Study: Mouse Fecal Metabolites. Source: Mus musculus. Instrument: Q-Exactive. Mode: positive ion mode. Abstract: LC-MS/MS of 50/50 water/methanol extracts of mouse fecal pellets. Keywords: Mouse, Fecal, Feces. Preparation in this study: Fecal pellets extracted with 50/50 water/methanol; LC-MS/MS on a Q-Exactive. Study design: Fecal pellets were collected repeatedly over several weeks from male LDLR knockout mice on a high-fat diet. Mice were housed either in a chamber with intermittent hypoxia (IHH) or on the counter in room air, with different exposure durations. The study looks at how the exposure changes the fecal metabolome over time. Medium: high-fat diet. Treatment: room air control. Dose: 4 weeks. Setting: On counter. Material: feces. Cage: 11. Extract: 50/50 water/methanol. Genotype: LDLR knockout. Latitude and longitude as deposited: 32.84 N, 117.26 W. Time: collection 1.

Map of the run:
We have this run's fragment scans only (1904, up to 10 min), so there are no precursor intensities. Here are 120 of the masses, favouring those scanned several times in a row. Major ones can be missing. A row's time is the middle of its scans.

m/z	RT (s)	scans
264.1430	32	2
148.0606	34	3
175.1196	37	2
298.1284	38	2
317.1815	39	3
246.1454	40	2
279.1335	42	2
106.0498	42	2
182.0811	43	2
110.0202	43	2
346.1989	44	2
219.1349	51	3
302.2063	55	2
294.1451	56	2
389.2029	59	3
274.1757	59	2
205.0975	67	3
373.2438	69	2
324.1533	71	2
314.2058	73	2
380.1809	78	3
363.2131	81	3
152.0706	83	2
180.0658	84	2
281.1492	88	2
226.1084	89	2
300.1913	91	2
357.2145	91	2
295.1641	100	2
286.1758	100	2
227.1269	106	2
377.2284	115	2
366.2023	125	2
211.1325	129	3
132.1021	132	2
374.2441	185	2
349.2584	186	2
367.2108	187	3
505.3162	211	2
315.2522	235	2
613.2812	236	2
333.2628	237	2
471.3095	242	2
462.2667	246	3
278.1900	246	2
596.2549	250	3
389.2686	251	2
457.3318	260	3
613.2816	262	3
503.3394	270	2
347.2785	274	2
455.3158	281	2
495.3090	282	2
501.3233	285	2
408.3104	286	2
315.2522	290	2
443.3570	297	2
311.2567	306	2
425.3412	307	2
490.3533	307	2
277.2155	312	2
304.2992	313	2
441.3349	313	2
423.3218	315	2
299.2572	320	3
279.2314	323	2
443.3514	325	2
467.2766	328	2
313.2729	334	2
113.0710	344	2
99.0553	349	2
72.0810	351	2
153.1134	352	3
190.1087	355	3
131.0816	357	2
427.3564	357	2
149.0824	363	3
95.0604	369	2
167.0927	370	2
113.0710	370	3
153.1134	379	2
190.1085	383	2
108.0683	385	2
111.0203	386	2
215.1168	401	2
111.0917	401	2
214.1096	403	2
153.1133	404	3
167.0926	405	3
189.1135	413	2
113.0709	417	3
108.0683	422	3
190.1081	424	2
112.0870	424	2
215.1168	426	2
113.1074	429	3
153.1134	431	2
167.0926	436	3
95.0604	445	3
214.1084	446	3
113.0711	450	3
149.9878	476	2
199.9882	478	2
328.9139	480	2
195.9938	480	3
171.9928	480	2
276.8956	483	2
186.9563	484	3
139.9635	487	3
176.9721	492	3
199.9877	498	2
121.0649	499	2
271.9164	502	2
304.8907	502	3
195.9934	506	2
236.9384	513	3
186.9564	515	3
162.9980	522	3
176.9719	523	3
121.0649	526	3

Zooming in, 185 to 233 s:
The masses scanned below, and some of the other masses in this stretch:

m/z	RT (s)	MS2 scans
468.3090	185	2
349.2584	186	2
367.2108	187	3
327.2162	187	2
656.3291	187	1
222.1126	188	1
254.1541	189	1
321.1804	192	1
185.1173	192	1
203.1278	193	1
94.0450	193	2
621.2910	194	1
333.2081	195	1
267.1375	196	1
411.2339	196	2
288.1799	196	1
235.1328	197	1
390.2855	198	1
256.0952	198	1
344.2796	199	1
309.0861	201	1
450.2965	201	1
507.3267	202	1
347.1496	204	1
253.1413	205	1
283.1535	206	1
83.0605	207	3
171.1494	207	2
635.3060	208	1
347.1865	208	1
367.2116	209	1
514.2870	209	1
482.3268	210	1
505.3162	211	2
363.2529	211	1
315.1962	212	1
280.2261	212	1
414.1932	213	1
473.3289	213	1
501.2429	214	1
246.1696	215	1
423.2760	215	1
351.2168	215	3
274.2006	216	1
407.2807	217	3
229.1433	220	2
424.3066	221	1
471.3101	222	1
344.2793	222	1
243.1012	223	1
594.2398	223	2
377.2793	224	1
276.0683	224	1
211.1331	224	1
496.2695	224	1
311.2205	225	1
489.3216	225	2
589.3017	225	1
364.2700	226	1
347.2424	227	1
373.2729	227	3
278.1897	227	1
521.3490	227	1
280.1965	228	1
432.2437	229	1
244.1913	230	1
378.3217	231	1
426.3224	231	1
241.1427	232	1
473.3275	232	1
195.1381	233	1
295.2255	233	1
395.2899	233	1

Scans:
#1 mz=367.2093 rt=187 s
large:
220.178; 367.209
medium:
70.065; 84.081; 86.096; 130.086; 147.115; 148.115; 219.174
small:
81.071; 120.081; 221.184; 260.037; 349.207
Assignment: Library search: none. No confident formula. Low-mass fragments fit 86.096 C5H12N+, 84.081 C5H10N+, 81.071 C6H9+, 70.065 C4H8N+.

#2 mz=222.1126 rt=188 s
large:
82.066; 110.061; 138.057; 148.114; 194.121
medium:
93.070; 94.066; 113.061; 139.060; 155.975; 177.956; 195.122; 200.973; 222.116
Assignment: Composition C12H16NO3+; not identified further. A better scan would help confirm this.

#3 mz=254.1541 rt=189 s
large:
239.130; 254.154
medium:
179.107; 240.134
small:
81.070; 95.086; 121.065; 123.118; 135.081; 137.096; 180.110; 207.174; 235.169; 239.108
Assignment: Tentative composition C17H20NO+. Estimated probability 0.74.
Peak formulas, by exact mass:
81.070 = C6H9+ loss of C11H11NO
95.086 = C7H11+ loss of C10H9NO
121.065 = C8H9O+ loss of C9H11N
123.118 = C9H15+ loss of C8H5NO
135.081 = C9H11O+ loss of C8H9N
137.096 = C9H13O+ loss of C8H7N
254.154 = precursor

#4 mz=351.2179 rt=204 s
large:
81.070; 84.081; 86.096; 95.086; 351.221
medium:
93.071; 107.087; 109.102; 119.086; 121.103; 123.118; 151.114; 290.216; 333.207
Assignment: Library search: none. Tentative formulas, best first: C21H27N4O+ 0.32. Neutral losses: H2O to 333.207. Low-mass fragments fit 123.118 C9H15+, 121.103 C9H13+, 119.086 C9H11+, 109.102 C8H13+, 107.087 C8H11+, 93.071 C7H9+, 86.096 C5H12N+, 84.081 C5H10N+.

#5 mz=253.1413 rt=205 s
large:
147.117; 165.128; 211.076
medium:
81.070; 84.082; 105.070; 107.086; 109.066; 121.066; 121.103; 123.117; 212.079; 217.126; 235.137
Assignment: Tentative composition C14H21O4+. Another ion of the same compound would help confirm this.

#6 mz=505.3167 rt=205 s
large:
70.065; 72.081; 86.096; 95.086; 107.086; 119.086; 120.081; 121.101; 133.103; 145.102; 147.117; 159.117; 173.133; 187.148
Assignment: Ion C28H40F3N4O+; neutral C28H39F3N4O, RDBE 10; structure open.
Peak formulas, by exact mass:
70.065 = C4H8N+
72.081 = C4H10N+
86.096 = C5H12N+
95.086 = C7H11+
133.103 = C7H14FO+

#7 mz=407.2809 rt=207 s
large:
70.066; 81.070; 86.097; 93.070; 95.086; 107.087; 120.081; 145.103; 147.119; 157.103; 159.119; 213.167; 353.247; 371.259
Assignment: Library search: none. No confident formula. Neutral losses: 2 H2O to 371.259, 3 H2O to 353.247. Low-mass fragments fit 120.081 C8H10N+, 107.087 C8H11+, 95.086 C7H11+, 86.097 C5H12N+, 81.070 C6H9+, 70.066 C4H8N+.

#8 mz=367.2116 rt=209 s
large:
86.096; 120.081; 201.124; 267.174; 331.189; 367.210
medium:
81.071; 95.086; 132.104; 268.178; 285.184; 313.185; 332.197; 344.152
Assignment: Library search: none. No confident formula. Neutral losses: 2 H2O to 331.189. Low-mass fragments fit 95.086 C7H11+, 86.096 C5H12N+, 81.071 C6H9+.

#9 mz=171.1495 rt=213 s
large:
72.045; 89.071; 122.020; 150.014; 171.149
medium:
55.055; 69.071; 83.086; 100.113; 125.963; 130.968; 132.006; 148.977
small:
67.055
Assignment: Tentatively 3-Cyclohexyl-1,1-dimethylurea, CN(C)C(=O)NC1CCCCC1 (C9H18N2O, [M+H]+). Estimated probability 0.62.
Peak formulas, by exact mass:
55.055 = C4H7+ loss of C5H12N2O
67.055 = C5H7+ loss of C4H12N2O
69.071 = C5H9+ loss of C4H10N2O
72.045 = C3H6NO+ loss of C6H13N
83.086 = C6H11+ loss of C3H8N2O
89.071 = C3H9N2O+ loss of C6H10
100.113 = C6H14N+ loss of C3H5NO
171.149 = precursor
Candidates for C9H18N2O [M+H]+, with the chance of each:
3-Cyclohexyl-1,1-dimethylurea, CN(C)C(=O)NC1CCCCC1 62%
not listed 38%

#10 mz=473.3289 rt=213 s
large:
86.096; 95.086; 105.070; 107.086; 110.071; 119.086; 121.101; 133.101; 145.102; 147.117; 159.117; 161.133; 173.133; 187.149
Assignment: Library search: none. No confident formula. Low-mass fragments fit 147.117 C11H15+, 145.102 C11H13+, 133.101 C10H13+, 121.101 C9H13+, 107.086 C8H11+, 86.096 C5H12N+.

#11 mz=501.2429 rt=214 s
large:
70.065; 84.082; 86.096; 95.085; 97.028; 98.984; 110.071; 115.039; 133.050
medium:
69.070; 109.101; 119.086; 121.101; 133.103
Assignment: Tentative composition C24H33N6O6+. The call may need more than this one scan. Estimated probability 0.54.
Peak formulas, by exact mass:
69.070 = C5H9+
70.065 = C4H8N+
84.082 = C5H10N+
86.096 = C5H12N+
95.085 = C7H11+
97.028 = C5H5O2+
109.101 = C8H13+
110.071 = C5H8N3+
115.039 = C5H7O3+
119.086 = C9H11+
121.101 = C9H13+

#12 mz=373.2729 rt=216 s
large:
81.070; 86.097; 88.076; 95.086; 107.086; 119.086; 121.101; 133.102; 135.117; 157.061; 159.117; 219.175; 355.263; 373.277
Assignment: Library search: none. No confident formula. Neutral losses: H2O to 355.263. Low-mass fragments fit 159.117 C12H15+, 135.117 C10H15+, 133.102 C10H13+, 119.086 C9H11+, 88.076 C4H10NO+, 86.097 C5H12N+.

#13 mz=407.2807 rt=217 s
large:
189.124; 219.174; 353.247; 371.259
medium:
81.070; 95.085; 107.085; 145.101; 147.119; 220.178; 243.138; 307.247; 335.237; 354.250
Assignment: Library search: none. No confident formula. Neutral losses: 2 H2O to 371.259, 3 H2O to 353.247. Low-mass fragments fit 145.101 C11H13+, 81.070 C6H9+.

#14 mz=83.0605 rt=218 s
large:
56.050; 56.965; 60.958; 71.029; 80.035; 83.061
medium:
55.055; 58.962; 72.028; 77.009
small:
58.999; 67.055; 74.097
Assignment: Composition C4H7N2+; not identified further. A better scan would help confirm this. Much of the strong signal is not assigned to this ion.

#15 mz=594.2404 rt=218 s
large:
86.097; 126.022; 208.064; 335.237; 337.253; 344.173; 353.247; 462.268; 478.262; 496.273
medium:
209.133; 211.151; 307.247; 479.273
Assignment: C26H44NO10S2+; most likely C26H43NO10S2 as [M+H]+. No structure assigned. Estimated probability 0.78. Likely class: Steroids and steroid derivatives.
Peak formulas, by exact mass:
86.097 = C5H12N+
126.022 = C2H8NO3S+
208.064 = C7H14NO4S+
209.133 = C16H17+
211.151 = C13H23S+
335.237 = C24H31O+
353.247 = C24H33O2+
496.273 = C26H42NO6S+ loss of H2O4S

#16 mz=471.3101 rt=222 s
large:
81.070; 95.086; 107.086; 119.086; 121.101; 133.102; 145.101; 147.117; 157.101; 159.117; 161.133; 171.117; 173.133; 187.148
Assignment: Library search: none. No confident formula. Low-mass fragments fit 145.101 C11H13+, 133.102 C10H13+, 121.101 C9H13+, 119.086 C9H11+, 81.070 C6H9+.

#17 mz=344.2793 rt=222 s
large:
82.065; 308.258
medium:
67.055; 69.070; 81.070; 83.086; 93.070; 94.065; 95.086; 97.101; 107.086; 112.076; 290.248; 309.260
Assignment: Composition C19H38NO4+; not identified further. Estimated probability 0.99.
Peak formulas, by exact mass:
67.055 = C5H7+
69.070 = C5H9+
81.070 = C6H9+
82.065 = C5H8N+
83.086 = C6H11+
93.070 = C7H9+
94.065 = C6H8N+
95.086 = C7H11+
97.101 = C7H13+
107.086 = C8H11+
112.076 = C6H10NO+
290.248 = C19H32NO+ loss of 3 H2O
308.258 = C19H34NO2+ loss of 2 H2O

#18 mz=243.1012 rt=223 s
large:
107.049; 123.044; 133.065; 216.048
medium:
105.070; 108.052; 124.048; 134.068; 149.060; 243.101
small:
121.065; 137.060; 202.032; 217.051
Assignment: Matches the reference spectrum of Equol. Formula C15H14O3, ion [M+H]+, structure Oc1ccc(C2COc3cc(O)ccc3C2)cc1. Class: Phenylpropanoids and polyketides > Isoflavonoids.
Peak formulas, by exact mass:
105.070 = C8H9+ loss of C7H6O3
107.049 = C7H7O+ hydroxybenzyl
121.065 = C8H9O+ loss of C7H6O2
123.044 = C7H7O2+ loss of C8H8O
133.065 = C9H9O+ loss of C6H6O2
137.060 = C8H9O2+ loss of C7H6O
149.060 = C9H9O2+ (piece *C1COc2cc(O)ccc2C1)
243.101 = precursor

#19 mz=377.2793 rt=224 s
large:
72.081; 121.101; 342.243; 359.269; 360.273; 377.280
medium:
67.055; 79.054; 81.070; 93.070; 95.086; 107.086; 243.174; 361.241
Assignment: C22H37N2O3+; most likely C22H36N2O3 as [M+H]+. No structure assigned. Estimated probability 0.93.
Peak formulas, by exact mass:
67.055 = C5H7+
72.081 = C4H10N+
79.054 = C6H7+
81.070 = C6H9+
93.070 = C7H9+
95.086 = C7H11+
107.086 = C8H11+
121.101 = C9H13+
243.174 = C17H23O+ loss of C5H14N2O2
342.243 = C22H32NO2+ loss of H2O + NH3
359.269 = C22H35N2O2+ loss of H2O
377.280 = precursor

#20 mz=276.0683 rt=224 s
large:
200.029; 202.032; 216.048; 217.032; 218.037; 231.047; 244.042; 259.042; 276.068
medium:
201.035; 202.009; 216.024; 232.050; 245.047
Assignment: Composition C14H14NO3S+; not identified further. Estimated probability 0.90.
Peak formulas, by exact mass:
202.032 = C11H8NOS+ loss of C3H6O2
216.048 = C12H10NOS+ loss of C2H4O2
217.032 = C12H9O2S+ loss of C2H5NO
231.047 = C13H11O2S+ loss of CH3NO
244.042 = C13H10NO2S+ loss of CH4O
259.042 = C14H11O3S+ loss of NH3
276.068 = precursor

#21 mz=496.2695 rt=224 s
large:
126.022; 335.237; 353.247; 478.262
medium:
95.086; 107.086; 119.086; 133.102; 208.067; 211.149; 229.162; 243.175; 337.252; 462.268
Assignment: C26H42NO6S+; most likely C26H41NO6S as [M+H]+. No structure assigned. Estimated probability 0.79. Likely class: Steroids and steroid derivatives.
Peak formulas, by exact mass:
95.086 = C7H11+
107.086 = C8H11+
119.086 = C9H11+
126.022 = C2H8NO3S+
133.102 = C10H13+
211.149 = C16H19+
229.162 = C13H25OS+
243.175 = C17H23O+
335.237 = C24H31O+
337.252 = C24H33O+
353.247 = C24H33O2+
478.262 = C26H40NO5S+ loss of H2O
Candidates for C26H41NO6S [M+H]+, with the chance of each:
CC(CCC(=O)NCCS(=O)(=O)O)C1CCC2C3CCC4CC(=O)CCC4(C)C3=CC(O)C12C (in silico) 12%
CC(CCC(=O)NCCS(=O)(=O)O)C1CCC2C3CC(O)C4=CC(=O)CCC4(C)C3CCC12C (in silico) 4%
not listed 84%

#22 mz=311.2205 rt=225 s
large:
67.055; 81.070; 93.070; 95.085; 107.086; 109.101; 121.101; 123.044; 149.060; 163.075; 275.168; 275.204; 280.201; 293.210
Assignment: Composition C18H31O4+; not identified further. Estimated probability 1.00. Likely class: Fatty Acyls.
Peak formulas, by exact mass:
67.055 = C5H7+
81.070 = C6H9+
93.070 = C7H9+
95.085 = C7H11+
107.086 = C8H11+
109.101 = C8H13+
121.101 = C9H13+ loss of C9H18O4
123.044 = C7H7O2+ loss of C11H24O2
149.060 = C9H9O2+
163.075 = C10H11O2+
293.210 = C18H29O3+ loss of H2O

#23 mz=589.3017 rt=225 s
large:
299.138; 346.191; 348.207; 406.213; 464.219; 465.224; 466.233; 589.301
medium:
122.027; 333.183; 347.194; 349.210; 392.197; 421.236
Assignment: C33H41N4O6+; most likely C33H40N4O6 as [M+H]+. No structure assigned. Estimated probability 0.97. Likely class: Tetrapyrroles and derivatives.
Peak formulas, by exact mass:
346.191 = C22H24N3O+
348.207 = C22H26N3O+
392.197 = C23H26N3O3+ loss of C10H15NO3
406.213 = C24H28N3O3+ loss of C9H13NO3
465.224 = C28H33O6+ loss of C5H8N4
589.301 = precursor

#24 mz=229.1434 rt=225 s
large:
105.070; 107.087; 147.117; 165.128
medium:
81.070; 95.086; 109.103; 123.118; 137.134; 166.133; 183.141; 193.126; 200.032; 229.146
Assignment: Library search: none. Tentative formulas, best first: C13H17N4+ 0.08. Neutral losses: CH2O2 + H2O to 165.128. Low-mass fragments fit 137.134 C10H17+, 123.118 C9H15+, 109.103 C8H13+, 107.087 C8H11+, 95.086 C7H11+, 81.070 C6H9+.

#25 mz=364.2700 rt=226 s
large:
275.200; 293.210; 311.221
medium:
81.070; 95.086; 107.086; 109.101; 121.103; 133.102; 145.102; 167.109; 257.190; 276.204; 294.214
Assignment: C18H38NO6+; most likely C18H34O6 as [M+NH4]+. No structure assigned. Estimated probability 0.96. Likely class: Fatty Acyls.
Peak formulas, by exact mass:
81.070 = C6H9+
95.086 = C7H11+
107.086 = C8H11+
109.101 = C8H13+
121.103 = C9H13+
133.102 = C10H13+
145.102 = C11H13+
275.200 = C18H27O2+
293.210 = C18H29O3+
311.221 = C18H31O4+ loss of 2 H2O + NH3
Candidates for C18H34O6 [M+NH4]+, with the chance of each:
Phloionic acid, O=C(O)CCCCCCCC(O)C(O)CCCCCCCC(=O)O 46%
not listed 54%

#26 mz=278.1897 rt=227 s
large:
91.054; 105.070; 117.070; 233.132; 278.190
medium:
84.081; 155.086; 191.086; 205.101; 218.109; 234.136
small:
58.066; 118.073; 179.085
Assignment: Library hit: Amitriptyline; C20H23N; [M+H]+; CN(C)CCC=C1c2ccccc2CCc2ccccc21. Belongs to Benzenoids > Dibenzocycloheptenes.
Peak formulas, by exact mass:
58.066 = C3H8N+ dimethyliminium
84.081 = C5H10N+ loss of C15H14
91.054 = C7H7+ benzyl/tropylium
105.070 = C8H9+ loss of C12H15N
117.070 = C9H9+ loss of C11H15N
155.086 = C12H11+ loss of C8H13N
179.085 = C14H11+ loss of C6H13N
191.086 = C15H11+ loss of C5H13N
205.101 = C16H13+ (piece *C=C1c2ccccc2CCc2ccccc21)
233.132 = C18H17+ loss of C2H7N
278.190 = precursor

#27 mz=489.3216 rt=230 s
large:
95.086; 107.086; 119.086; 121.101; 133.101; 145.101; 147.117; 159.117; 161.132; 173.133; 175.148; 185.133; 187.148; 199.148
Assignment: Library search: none. No confident formula. Low-mass fragments fit 145.101 C11H13+.

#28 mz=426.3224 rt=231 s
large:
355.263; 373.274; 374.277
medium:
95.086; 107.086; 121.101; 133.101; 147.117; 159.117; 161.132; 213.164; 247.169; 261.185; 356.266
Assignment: cholic acid, CC(CCC(=O)O)C1CCC2C3C(O)CC4CC(O)CCC4(C)C3CC(O)C12C or a close isomer (C24H40O5, [M+NH4]+). Estimated probability 0.97. Likely class: Steroids and steroid derivatives.
Peak formulas, by exact mass:
95.086 = C7H11+
107.086 = C8H11+
121.101 = C9H13+
133.101 = C10H13+
147.117 = C11H15+
159.117 = C12H15+
161.132 = C12H17+
213.164 = C16H21+
355.263 = C24H35O2+
373.274 = C24H37O3+ loss of 2 H2O + NH3
Candidates for C24H40O5 [M+NH4]+, with the chance of each:
cholic acid, CC(CCC(=O)O)C1CCC2C3C(O)CC4CC(O)CCC4(C)C3CC(O)C12C 44%
Muricholic acid, CC(CCC(=O)O)C1CCC2C3C(O)C(O)C4CC(O)CCC4(C)C3CCC12C 10%
CC(CCC(=O)O)C1C(O)CC2C3C(O)CC4CCCCC4(C)C3CC(O)C21C 7%
CC(CCC(=O)O)C1CC(O)C2C3CCC4CC(O)CCC4(C)C3C(O)CC12C 5%
1,3,12-Trihydroxycholan-24-oic acid, CC(CCC(=O)O)C1CCC2C3CCC4CC(O)CC(O)C4(C)C3CC(O)C12C 4%
not listed 30%

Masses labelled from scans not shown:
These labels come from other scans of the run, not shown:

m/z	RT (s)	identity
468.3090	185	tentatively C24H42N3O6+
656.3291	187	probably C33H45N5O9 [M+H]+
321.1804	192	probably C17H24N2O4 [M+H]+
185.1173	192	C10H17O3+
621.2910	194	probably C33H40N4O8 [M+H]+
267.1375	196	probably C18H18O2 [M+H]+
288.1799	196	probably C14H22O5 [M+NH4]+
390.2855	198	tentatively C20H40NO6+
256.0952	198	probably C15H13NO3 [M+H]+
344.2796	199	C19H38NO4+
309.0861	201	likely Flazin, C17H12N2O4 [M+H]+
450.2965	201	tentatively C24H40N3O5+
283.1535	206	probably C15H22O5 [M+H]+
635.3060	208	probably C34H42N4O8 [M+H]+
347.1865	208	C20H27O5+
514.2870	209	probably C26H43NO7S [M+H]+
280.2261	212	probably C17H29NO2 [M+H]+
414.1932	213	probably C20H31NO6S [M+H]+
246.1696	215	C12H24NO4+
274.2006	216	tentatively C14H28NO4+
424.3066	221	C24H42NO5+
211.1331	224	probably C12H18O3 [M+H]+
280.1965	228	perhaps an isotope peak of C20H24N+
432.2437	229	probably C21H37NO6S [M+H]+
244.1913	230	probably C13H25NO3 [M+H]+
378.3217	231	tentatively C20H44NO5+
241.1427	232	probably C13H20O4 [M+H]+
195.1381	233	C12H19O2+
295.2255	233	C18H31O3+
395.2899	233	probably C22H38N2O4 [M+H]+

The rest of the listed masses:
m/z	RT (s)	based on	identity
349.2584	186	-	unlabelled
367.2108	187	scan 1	unlabelled
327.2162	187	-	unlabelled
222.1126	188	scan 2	probably C12H16NO3+
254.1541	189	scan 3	tentatively C17H20NO+
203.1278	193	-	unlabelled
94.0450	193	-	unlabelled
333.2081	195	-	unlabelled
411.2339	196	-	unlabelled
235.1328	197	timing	probably [M+H-2H2O]+ of the molecule that gives 288.1799 (C14H22O5)
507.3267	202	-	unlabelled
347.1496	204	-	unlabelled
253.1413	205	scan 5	tentatively C14H21O4+
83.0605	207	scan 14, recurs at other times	probably C4H7N2+ (the spectrum may be mixed) (perhaps background, or a peak's tail)
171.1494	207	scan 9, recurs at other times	tentatively 3-Cyclohexyl-1,1-dimethylurea, C9H18N2O [M+H]+ (perhaps background, or a peak's tail)
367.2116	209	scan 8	unlabelled
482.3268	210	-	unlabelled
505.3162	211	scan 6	C28H40F3N4O+
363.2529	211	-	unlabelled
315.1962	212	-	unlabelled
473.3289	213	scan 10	unlabelled
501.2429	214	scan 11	tentatively C24H33N6O6+
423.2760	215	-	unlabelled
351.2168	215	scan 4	unlabelled
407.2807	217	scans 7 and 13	unlabelled
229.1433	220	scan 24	unlabelled
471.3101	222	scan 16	unlabelled
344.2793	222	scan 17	C19H38NO4+
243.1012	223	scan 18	putatively Equol, C15H14O3 [M+H]+
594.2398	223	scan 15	probably C26H43NO10S2 [M+H]+
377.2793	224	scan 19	probably C22H36N2O3 [M+H]+
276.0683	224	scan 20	C14H14NO3S+
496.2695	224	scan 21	probably C26H41NO6S [M+H]+
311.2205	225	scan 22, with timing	probably [M+H-2H2O]+ of the molecule that gives 364.2700 (C18H34O6)
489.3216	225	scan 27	unlabelled
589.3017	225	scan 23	probably C33H40N4O6 [M+H]+
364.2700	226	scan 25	probably C18H34O6 [M+NH4]+
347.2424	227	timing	probably [M+H]+ of the molecule that gives 364.2700 (C18H34O6)
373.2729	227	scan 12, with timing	probably [M+H-2H2O]+ of the molecule that gives 426.3224 (cholic acid or an isomer)
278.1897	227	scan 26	putatively Amitriptyline, C20H23N [M+H]+
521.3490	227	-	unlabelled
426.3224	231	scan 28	cholic acid or an isomer, C24H40O5 [M+NH4]+
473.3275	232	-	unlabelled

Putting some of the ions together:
- At 196 s, 2 masses probably come from one molecule, C14H22O5: 288.1799 [M+NH4]+ and 235.1328 [M+H-2H2O]+.
- At 226 s, 3 masses probably come from one molecule, C18H34O6: 364.2700 [M+NH4]+, 347.2424 [M+H]+ and 311.2205 [M+H-2H2O]+.
- At 231 s, 2 masses probably come from one molecule, cholic acid or an isomer (C24H40O5): 426.3224 [M+NH4]+ and 373.2729 [M+H-2H2O]+.